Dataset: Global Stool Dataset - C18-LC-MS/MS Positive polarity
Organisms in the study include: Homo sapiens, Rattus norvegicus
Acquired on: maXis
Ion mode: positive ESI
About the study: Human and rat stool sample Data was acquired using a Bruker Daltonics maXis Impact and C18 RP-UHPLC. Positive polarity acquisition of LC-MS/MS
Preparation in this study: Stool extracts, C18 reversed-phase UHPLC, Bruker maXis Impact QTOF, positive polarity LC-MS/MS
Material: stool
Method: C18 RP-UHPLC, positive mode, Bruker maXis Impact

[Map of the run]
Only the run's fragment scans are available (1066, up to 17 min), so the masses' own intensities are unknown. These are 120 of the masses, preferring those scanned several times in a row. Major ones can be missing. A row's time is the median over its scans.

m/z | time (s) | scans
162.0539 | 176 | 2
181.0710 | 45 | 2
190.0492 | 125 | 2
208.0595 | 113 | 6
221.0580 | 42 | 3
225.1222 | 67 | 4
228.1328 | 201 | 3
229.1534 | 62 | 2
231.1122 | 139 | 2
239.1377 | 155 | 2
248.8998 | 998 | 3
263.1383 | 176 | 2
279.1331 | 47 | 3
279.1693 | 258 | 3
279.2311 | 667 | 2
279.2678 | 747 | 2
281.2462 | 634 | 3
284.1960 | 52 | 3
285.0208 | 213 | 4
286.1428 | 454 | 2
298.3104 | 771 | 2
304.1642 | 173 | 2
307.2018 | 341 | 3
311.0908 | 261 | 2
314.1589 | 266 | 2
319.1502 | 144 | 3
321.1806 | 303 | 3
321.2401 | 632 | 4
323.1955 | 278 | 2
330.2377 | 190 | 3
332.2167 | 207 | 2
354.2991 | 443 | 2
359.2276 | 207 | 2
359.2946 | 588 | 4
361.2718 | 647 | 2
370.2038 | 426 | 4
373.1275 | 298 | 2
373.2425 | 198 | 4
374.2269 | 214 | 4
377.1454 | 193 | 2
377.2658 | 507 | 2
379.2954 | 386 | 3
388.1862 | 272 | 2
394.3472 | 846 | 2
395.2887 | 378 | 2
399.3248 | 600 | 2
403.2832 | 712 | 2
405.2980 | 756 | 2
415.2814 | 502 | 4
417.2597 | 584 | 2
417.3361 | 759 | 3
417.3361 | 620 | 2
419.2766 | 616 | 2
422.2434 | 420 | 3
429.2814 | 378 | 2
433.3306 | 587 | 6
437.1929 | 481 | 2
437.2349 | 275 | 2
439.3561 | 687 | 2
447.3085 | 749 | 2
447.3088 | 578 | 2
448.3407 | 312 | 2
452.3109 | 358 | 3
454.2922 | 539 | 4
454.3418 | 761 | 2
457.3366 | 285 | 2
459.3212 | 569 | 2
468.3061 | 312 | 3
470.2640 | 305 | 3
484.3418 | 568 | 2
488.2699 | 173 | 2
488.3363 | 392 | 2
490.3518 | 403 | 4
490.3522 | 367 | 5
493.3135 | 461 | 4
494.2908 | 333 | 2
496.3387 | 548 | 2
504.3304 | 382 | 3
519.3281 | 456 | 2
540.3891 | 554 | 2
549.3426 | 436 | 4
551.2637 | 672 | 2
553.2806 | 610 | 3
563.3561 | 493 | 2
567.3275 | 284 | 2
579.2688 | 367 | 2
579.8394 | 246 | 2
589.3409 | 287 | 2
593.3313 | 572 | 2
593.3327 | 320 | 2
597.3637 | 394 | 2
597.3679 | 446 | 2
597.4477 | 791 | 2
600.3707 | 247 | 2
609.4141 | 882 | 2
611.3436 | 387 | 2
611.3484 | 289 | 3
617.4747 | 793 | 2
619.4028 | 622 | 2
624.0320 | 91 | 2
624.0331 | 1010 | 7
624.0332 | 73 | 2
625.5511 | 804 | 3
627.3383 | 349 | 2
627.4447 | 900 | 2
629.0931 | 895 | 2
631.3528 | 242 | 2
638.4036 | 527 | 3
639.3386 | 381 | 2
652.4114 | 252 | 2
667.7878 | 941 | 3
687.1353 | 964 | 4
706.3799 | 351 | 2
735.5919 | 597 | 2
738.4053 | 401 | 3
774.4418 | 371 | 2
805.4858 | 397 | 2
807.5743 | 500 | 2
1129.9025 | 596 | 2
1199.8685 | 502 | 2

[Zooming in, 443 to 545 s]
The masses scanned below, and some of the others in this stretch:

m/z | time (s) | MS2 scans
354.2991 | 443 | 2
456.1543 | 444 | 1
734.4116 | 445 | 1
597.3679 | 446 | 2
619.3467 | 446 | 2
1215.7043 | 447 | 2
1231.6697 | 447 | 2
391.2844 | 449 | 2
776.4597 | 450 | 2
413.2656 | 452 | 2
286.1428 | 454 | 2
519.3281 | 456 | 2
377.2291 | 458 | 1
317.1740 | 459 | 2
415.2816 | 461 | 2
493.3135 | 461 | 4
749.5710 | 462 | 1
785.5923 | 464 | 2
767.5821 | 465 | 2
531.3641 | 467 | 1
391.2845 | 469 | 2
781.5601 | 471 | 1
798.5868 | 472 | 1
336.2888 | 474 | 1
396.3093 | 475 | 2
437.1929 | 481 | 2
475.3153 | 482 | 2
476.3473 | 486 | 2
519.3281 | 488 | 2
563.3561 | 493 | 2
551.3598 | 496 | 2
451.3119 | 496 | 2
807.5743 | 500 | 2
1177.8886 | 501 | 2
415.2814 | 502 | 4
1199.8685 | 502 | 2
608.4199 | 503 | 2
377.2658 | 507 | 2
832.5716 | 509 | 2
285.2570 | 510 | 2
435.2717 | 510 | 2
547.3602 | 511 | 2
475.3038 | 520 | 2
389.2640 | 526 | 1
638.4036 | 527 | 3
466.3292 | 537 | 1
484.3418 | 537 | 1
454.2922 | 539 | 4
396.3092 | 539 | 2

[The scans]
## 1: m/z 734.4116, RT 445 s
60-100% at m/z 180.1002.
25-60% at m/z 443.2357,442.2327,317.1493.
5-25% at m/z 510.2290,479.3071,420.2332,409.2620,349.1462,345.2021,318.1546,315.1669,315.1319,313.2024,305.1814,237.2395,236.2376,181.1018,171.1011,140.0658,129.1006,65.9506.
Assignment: Fragments with one fitting formula: 171.1011 C9H15O3+.

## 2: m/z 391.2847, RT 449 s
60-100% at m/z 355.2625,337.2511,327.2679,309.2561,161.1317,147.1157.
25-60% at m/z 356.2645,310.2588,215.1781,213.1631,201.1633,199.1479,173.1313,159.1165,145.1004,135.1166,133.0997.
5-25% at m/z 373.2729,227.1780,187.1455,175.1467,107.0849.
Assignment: [M+H]+, C24H38O4, CC(CCC(=O)O)C1CCC2C3CCC4CC(O)CCC4(C)C3CC(=O)C12C, 12-Ketolithocholic acid [level 2]. (Lipids and lipid-like molecules / Steroids and steroid derivatives).
Fragment ions:
107.0849: C8H11+
133.0997: C10H13+
135.1166: C10H15+
145.1004: C11H13+
147.1157: C11H15+
159.1165: C12H15+
161.1317: C12H17+
173.1313: C13H17+
175.1467: C13H19+
199.1479: C15H19+
201.1633: C15H21+
213.1631: C16H21+
215.1781: C16H23+
227.1780: C17H23+
309.2561: C23H33+
337.2511: C24H33O+ loss of 3 H2O
355.2625: C24H35O2+ loss of 2 H2O
373.2729: C24H37O3+ loss of H2O

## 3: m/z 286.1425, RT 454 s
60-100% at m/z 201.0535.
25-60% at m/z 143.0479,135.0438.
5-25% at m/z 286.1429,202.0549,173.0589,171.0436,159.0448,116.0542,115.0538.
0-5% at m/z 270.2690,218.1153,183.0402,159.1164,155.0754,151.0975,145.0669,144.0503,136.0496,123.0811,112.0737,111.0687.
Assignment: Composition C17H20NO3+; not identified further. (p = 1.00). Likely class: Benzodioxoles.
Fragment ions:
115.0538: C9H7+
135.0438: C8H7O2+
143.0479: C10H7O+
171.0436: C11H7O2+
173.0589: C11H9O2+
201.0535: C12H9O3+ loss of C5H11N
286.1429: precursor

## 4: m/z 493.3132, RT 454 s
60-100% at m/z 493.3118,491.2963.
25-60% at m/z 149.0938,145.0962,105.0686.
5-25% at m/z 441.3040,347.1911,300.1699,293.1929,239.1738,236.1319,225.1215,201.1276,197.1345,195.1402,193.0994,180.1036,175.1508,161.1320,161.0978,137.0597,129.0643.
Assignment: Fragments with one fitting formula: 161.1320 C12H17+, 145.0962 C6H13N2O2+.

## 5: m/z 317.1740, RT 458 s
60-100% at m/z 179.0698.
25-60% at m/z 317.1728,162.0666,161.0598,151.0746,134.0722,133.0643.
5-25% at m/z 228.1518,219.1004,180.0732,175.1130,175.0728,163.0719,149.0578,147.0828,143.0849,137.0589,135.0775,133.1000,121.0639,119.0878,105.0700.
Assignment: Composition C19H25O4+; not identified further. (p = 0.99).
Fragment ions:
105.0700: C8H9+
121.0639: C8H9O+
133.0643: C9H9O+
133.1000: C10H13+
134.0722: C9H10O+•
137.0589: C8H9O2+
143.0849: C11H11+
151.0746: C9H11O2+
161.0598: C10H9O2+
162.0666: C10H10O2+•
179.0698: C10H11O3+
219.1004: C13H15O3+ loss of C6H10O
317.1728: precursor

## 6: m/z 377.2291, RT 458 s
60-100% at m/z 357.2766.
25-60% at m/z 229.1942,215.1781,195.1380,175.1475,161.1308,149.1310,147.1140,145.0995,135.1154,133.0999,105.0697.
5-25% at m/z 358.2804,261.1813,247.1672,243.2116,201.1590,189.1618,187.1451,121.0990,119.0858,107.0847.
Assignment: Fragments with one fitting formula: 107.0847 C8H11+, 105.0697 C8H9+.

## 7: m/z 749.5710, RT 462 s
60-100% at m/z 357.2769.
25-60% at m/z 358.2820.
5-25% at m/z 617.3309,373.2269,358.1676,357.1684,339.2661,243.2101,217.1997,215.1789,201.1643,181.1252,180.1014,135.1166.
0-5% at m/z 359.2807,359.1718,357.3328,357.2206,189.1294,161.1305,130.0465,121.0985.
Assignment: Composition C48H77O6+; not identified further. (p = 0.92).
Fragment ions:
135.1166: C10H15+
215.1789: C16H23+
243.2101: C18H27+
339.2661: C24H35O+
357.1684: C21H25O5+
357.2769: C24H37O2+

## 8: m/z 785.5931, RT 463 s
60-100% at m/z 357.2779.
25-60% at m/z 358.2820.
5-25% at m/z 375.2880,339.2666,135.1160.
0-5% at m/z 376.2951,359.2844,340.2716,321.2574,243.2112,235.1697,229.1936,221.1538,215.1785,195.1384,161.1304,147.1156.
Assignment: Composition C48H81O8+; not identified further. (p = 1.00). Likely class: Steroids and steroid derivatives.
Fragment ions:
135.1160: C10H15+
339.2666: C24H35O+
357.2779: C24H37O2+
375.2880: C24H39O3+

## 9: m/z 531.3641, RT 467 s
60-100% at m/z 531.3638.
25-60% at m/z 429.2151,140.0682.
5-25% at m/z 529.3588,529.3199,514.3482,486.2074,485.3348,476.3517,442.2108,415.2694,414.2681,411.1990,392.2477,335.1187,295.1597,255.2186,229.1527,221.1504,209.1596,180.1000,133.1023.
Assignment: Tentative composition C30H52NaO6+. This scan alone may not settle the call. Much of the strong signal is not assigned to this ion.

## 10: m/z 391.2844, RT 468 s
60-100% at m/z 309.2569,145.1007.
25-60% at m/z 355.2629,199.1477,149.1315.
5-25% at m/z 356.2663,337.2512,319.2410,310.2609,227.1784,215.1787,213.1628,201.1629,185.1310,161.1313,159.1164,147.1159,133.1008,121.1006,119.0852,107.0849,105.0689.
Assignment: Neutral formula C24H38O4 ([M+H]+); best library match 12-Ketolithocholic acid, SMILES CC(CCC(=O)O)C1CCC2C3CCC4CC(O)CCC4(C)C3CC(=O)C12C. Compound class: Lipids and lipid-like molecules / Steroids and steroid derivatives.
Fragment ions:
105.0689: C8H9+
107.0849: C8H11+
119.0852: C9H11+
121.1006: C9H13+
133.1008: C10H13+
145.1007: C11H13+
147.1159: C11H15+
149.1315: C11H17+
159.1164: C12H15+
161.1313: C12H17+
185.1310: C14H17+
199.1477: C15H19+
201.1629: C15H21+
213.1628: C16H21+
215.1787: C16H23+
227.1784: C17H23+
309.2569: C23H33+
319.2410: C24H31+
337.2512: C24H33O+ loss of 3 H2O

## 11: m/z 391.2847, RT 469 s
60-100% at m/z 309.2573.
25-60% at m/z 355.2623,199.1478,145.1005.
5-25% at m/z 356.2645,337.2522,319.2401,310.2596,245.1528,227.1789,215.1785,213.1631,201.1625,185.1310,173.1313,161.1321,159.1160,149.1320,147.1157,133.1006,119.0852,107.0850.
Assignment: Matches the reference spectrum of 12-Ketolithocholic acid. Formula C24H38O4, ion [M+H]+, structure CC(CCC(=O)O)C1CCC2C3CCC4CC(O)CCC4(C)C3CC(=O)C12C. (Lipids and lipid-like molecules > Steroids and steroid derivatives).
Fragment ions:
107.0850: C8H11+
119.0852: C9H11+
133.1006: C10H13+
145.1005: C11H13+
147.1157: C11H15+
149.1320: C11H17+
159.1160: C12H15+
161.1321: C12H17+
173.1313: C13H17+
185.1310: C14H17+
199.1478: C15H19+
201.1625: C15H21+
213.1631: C16H21+
215.1785: C16H23+
227.1789: C17H23+
245.1528: C16H21O2+
309.2573: C23H33+
319.2401: C24H31+
355.2623: C24H35O2+ loss of 2 H2O

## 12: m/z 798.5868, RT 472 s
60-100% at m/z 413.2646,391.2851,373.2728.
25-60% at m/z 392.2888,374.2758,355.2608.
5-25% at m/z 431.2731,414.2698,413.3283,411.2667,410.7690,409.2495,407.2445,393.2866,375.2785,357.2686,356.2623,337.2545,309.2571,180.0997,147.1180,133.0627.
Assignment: Elutes with scan 10, and the two masses fit one molecule, C24H38O4, as [M+H]+ there and [2M+NH4]+ here. The ion is then C48H80NO8+.
Fragment ions:
309.2571: C23H33+
355.2608: C24H35O2+
373.2728: C24H37O3+
391.2851: C27H37NO+•
407.2445: C26H33NO3+•
409.2495: C30H33O+
411.2667: C30H35O+

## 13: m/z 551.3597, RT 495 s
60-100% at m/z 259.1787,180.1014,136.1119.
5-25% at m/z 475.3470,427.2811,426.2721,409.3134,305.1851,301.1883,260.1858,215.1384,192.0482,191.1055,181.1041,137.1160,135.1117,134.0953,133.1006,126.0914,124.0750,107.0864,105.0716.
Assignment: Fragments with one fitting formula: 136.1119 C9H14N+, 135.1117 C5H15N2O2+, 134.0953 C9H12N+, 133.1006 C10H13+, 124.0750 C7H10NO+.

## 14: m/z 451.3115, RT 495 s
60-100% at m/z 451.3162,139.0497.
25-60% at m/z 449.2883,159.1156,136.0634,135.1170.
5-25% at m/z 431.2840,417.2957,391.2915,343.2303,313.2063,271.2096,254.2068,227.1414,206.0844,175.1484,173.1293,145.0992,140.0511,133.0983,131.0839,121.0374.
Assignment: Fragments with one fitting formula: 159.1156 C12H15+, 139.0497 C6H7N2O2+.

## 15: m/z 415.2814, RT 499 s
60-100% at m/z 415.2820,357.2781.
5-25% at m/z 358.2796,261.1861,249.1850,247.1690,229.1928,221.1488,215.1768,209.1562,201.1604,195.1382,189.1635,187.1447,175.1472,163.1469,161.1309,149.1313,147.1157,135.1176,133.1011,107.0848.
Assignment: Deoxycholic acid, C24H40O4, [M+Na]+, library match (level 2). SMILES CC(CCC(=O)O)C1CCC2C3CCC4CC(O)CCC4(C)C3CC(O)C12C The isomer Hyodeoxycholic acid (CC(CCC(=O)O)C1CCC2C3CC(O)C4CC(O)CCC4(C)C3CCC12C) fits about as well. Compound class: Lipids and lipid-like molecules > Steroids and steroid derivatives.
Fragment ions:
107.0848: C8H11+
133.1011: C10H13+
147.1157: C11H15+
149.1313: C11H17+
161.1309: C12H17+
163.1469: C12H19+
175.1472: C13H19+
189.1635: C14H21+
247.1690: C16H23O2+
357.2781: C24H37O2+
415.2820: precursor

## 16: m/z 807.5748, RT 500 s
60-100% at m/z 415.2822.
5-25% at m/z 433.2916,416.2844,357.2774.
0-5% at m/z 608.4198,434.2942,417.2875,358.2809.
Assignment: Appears at about the same time as scan 15, and the two masses fit one molecule, C24H40O4, as [M+Na]+ there and [2M+Na]+ here. The ion is then C48H80NaO8+.
Fragment ions:
357.2774: C24H37O2+
415.2822: C26H39O4+

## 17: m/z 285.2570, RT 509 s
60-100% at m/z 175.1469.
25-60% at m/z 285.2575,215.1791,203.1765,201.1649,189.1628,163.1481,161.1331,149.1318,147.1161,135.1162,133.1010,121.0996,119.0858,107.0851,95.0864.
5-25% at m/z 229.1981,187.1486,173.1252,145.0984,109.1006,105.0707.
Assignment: Composition C21H33+; not identified further. (p = 1.00).
Fragment ions:
107.0851: C8H11+
109.1006: C8H13+
119.0858: C9H11+
121.0996: C9H13+
133.1010: C10H13+
135.1162: C10H15+
147.1161: C11H15+
149.1318: C11H17+
163.1481: C12H19+
175.1469: C13H19+
189.1628: C14H21+ loss of C7H12
215.1791: C16H23+ loss of C5H10
285.2575: precursor

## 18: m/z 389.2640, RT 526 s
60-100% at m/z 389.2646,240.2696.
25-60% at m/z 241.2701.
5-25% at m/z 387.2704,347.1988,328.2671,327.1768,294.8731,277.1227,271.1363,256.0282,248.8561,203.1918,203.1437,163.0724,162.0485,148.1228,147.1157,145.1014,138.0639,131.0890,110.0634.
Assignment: Fragments with one fitting formula: 147.1157 C11H15+.

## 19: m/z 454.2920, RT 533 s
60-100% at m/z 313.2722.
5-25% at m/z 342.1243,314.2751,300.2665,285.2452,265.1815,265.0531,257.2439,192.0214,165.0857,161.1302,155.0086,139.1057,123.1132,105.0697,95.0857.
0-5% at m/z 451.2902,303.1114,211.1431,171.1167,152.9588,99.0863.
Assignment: LPE 16:0, C21H44NO7P, [M+H]+; lysophosphatidylethanolamine by its class-specific fragments.
Fragment ions:
95.0857: C7H11+
105.0697: C8H9+
171.1167: C13H15+
313.2722: C19H37O3+

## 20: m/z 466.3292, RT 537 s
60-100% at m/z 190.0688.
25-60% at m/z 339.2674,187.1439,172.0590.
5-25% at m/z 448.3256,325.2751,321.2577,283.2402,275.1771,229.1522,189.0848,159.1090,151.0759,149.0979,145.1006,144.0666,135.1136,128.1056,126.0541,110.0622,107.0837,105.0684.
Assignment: Fragments with one fitting formula: 145.1006 C11H13+, 126.0541 C6H8NO2+.

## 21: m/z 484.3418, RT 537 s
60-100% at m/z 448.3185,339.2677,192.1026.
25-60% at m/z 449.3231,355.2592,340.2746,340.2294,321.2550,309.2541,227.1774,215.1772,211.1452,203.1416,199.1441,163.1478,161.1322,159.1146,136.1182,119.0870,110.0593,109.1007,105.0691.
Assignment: Precursor loses 2 H2O to 448.3185. Fragments with one fitting formula: 163.1478 C12H19+, 161.1322 C12H17+, 110.0593 C6H8NO+, 109.1007 C8H13+, 105.0691 C8H9+.

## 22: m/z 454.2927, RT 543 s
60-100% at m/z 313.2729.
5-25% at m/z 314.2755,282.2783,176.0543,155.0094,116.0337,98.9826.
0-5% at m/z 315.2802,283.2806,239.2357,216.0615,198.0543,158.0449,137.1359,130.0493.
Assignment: LPE 16:0, C21H44NO7P, [M+H]+; lysophosphatidylethanolamine by its class-specific fragments.
Fragment ions:
116.0337: C4H6NO3+
130.0493: C5H8NO3+
155.0094: C3H8O5P+
282.2783: C18H36NO+
313.2729: C19H37O3+

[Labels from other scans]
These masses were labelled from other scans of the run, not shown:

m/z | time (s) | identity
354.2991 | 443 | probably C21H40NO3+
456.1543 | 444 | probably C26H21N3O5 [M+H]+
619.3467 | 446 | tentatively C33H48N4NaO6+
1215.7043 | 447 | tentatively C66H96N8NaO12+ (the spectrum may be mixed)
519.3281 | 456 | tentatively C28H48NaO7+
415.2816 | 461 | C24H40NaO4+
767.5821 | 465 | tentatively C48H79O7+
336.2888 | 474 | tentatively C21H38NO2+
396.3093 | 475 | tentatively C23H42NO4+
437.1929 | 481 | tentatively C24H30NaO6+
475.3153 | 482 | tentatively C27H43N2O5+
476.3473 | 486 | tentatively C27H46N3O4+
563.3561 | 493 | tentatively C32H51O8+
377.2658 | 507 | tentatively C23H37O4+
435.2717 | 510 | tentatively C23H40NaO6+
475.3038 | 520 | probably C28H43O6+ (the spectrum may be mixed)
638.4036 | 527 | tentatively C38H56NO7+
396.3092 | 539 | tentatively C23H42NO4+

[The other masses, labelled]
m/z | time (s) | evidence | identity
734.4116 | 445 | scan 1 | unassigned
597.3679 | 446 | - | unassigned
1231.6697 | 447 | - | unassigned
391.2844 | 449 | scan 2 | putatively 12-Ketolithocholic acid, C24H38O4 [M+H]+
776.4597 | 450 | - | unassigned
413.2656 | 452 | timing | probably [M+Na]+ of the molecule that gives 391.2844 (putatively 12-Ketolithocholic acid)
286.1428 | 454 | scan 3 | C17H20NO3+
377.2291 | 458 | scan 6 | unassigned
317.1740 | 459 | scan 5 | C19H25O4+
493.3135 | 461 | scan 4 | unassigned
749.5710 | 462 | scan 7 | C48H77O6+
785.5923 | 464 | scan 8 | C48H81O8+
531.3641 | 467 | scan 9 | tentatively C30H52NaO6+ (the spectrum may be mixed)
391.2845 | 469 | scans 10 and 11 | putatively 12-Ketolithocholic acid, C24H38O4 [M+H]+
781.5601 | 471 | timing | probably [2M+H]+ of the molecule that gives 391.2845 (putatively 12-Ketolithocholic acid)
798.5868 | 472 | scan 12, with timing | probably [2M+NH4]+ of the molecule that gives 391.2845 (putatively 12-Ketolithocholic acid)
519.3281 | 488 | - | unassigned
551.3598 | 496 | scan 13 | unassigned
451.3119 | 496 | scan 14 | unassigned
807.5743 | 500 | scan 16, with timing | probably [2M+Na]+ of the molecule that gives 415.2814 (putatively Deoxycholic acid or an isomer)
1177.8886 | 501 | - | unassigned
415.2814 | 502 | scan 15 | putatively Deoxycholic acid or an isomer, C24H40O4 [M+Na]+
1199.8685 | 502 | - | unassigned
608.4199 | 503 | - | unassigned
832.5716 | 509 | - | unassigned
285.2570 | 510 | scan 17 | C21H33+
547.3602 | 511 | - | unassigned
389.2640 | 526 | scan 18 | unassigned
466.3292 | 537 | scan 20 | unassigned
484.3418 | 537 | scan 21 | unassigned
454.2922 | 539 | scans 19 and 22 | LPE 16:0, C21H44NO7P [M+H]+

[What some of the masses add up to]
- At 449 s, 2 masses probably come from one molecule, putatively 12-Ketolithocholic acid (C24H38O4): 391.2844 [M+H]+ and 413.2656 [M+Na]+.
- At 469 s, 3 masses probably come from one molecule, putatively 12-Ketolithocholic acid (C24H38O4): 391.2845 [M+H]+, 781.5601 [2M+H]+ and 798.5868 [2M+NH4]+.
- At 502 s, 2 masses probably come from one molecule, putatively Deoxycholic acid or an isomer (C24H40O4): 415.2814 [M+Na]+ and 807.5743 [2M+Na]+.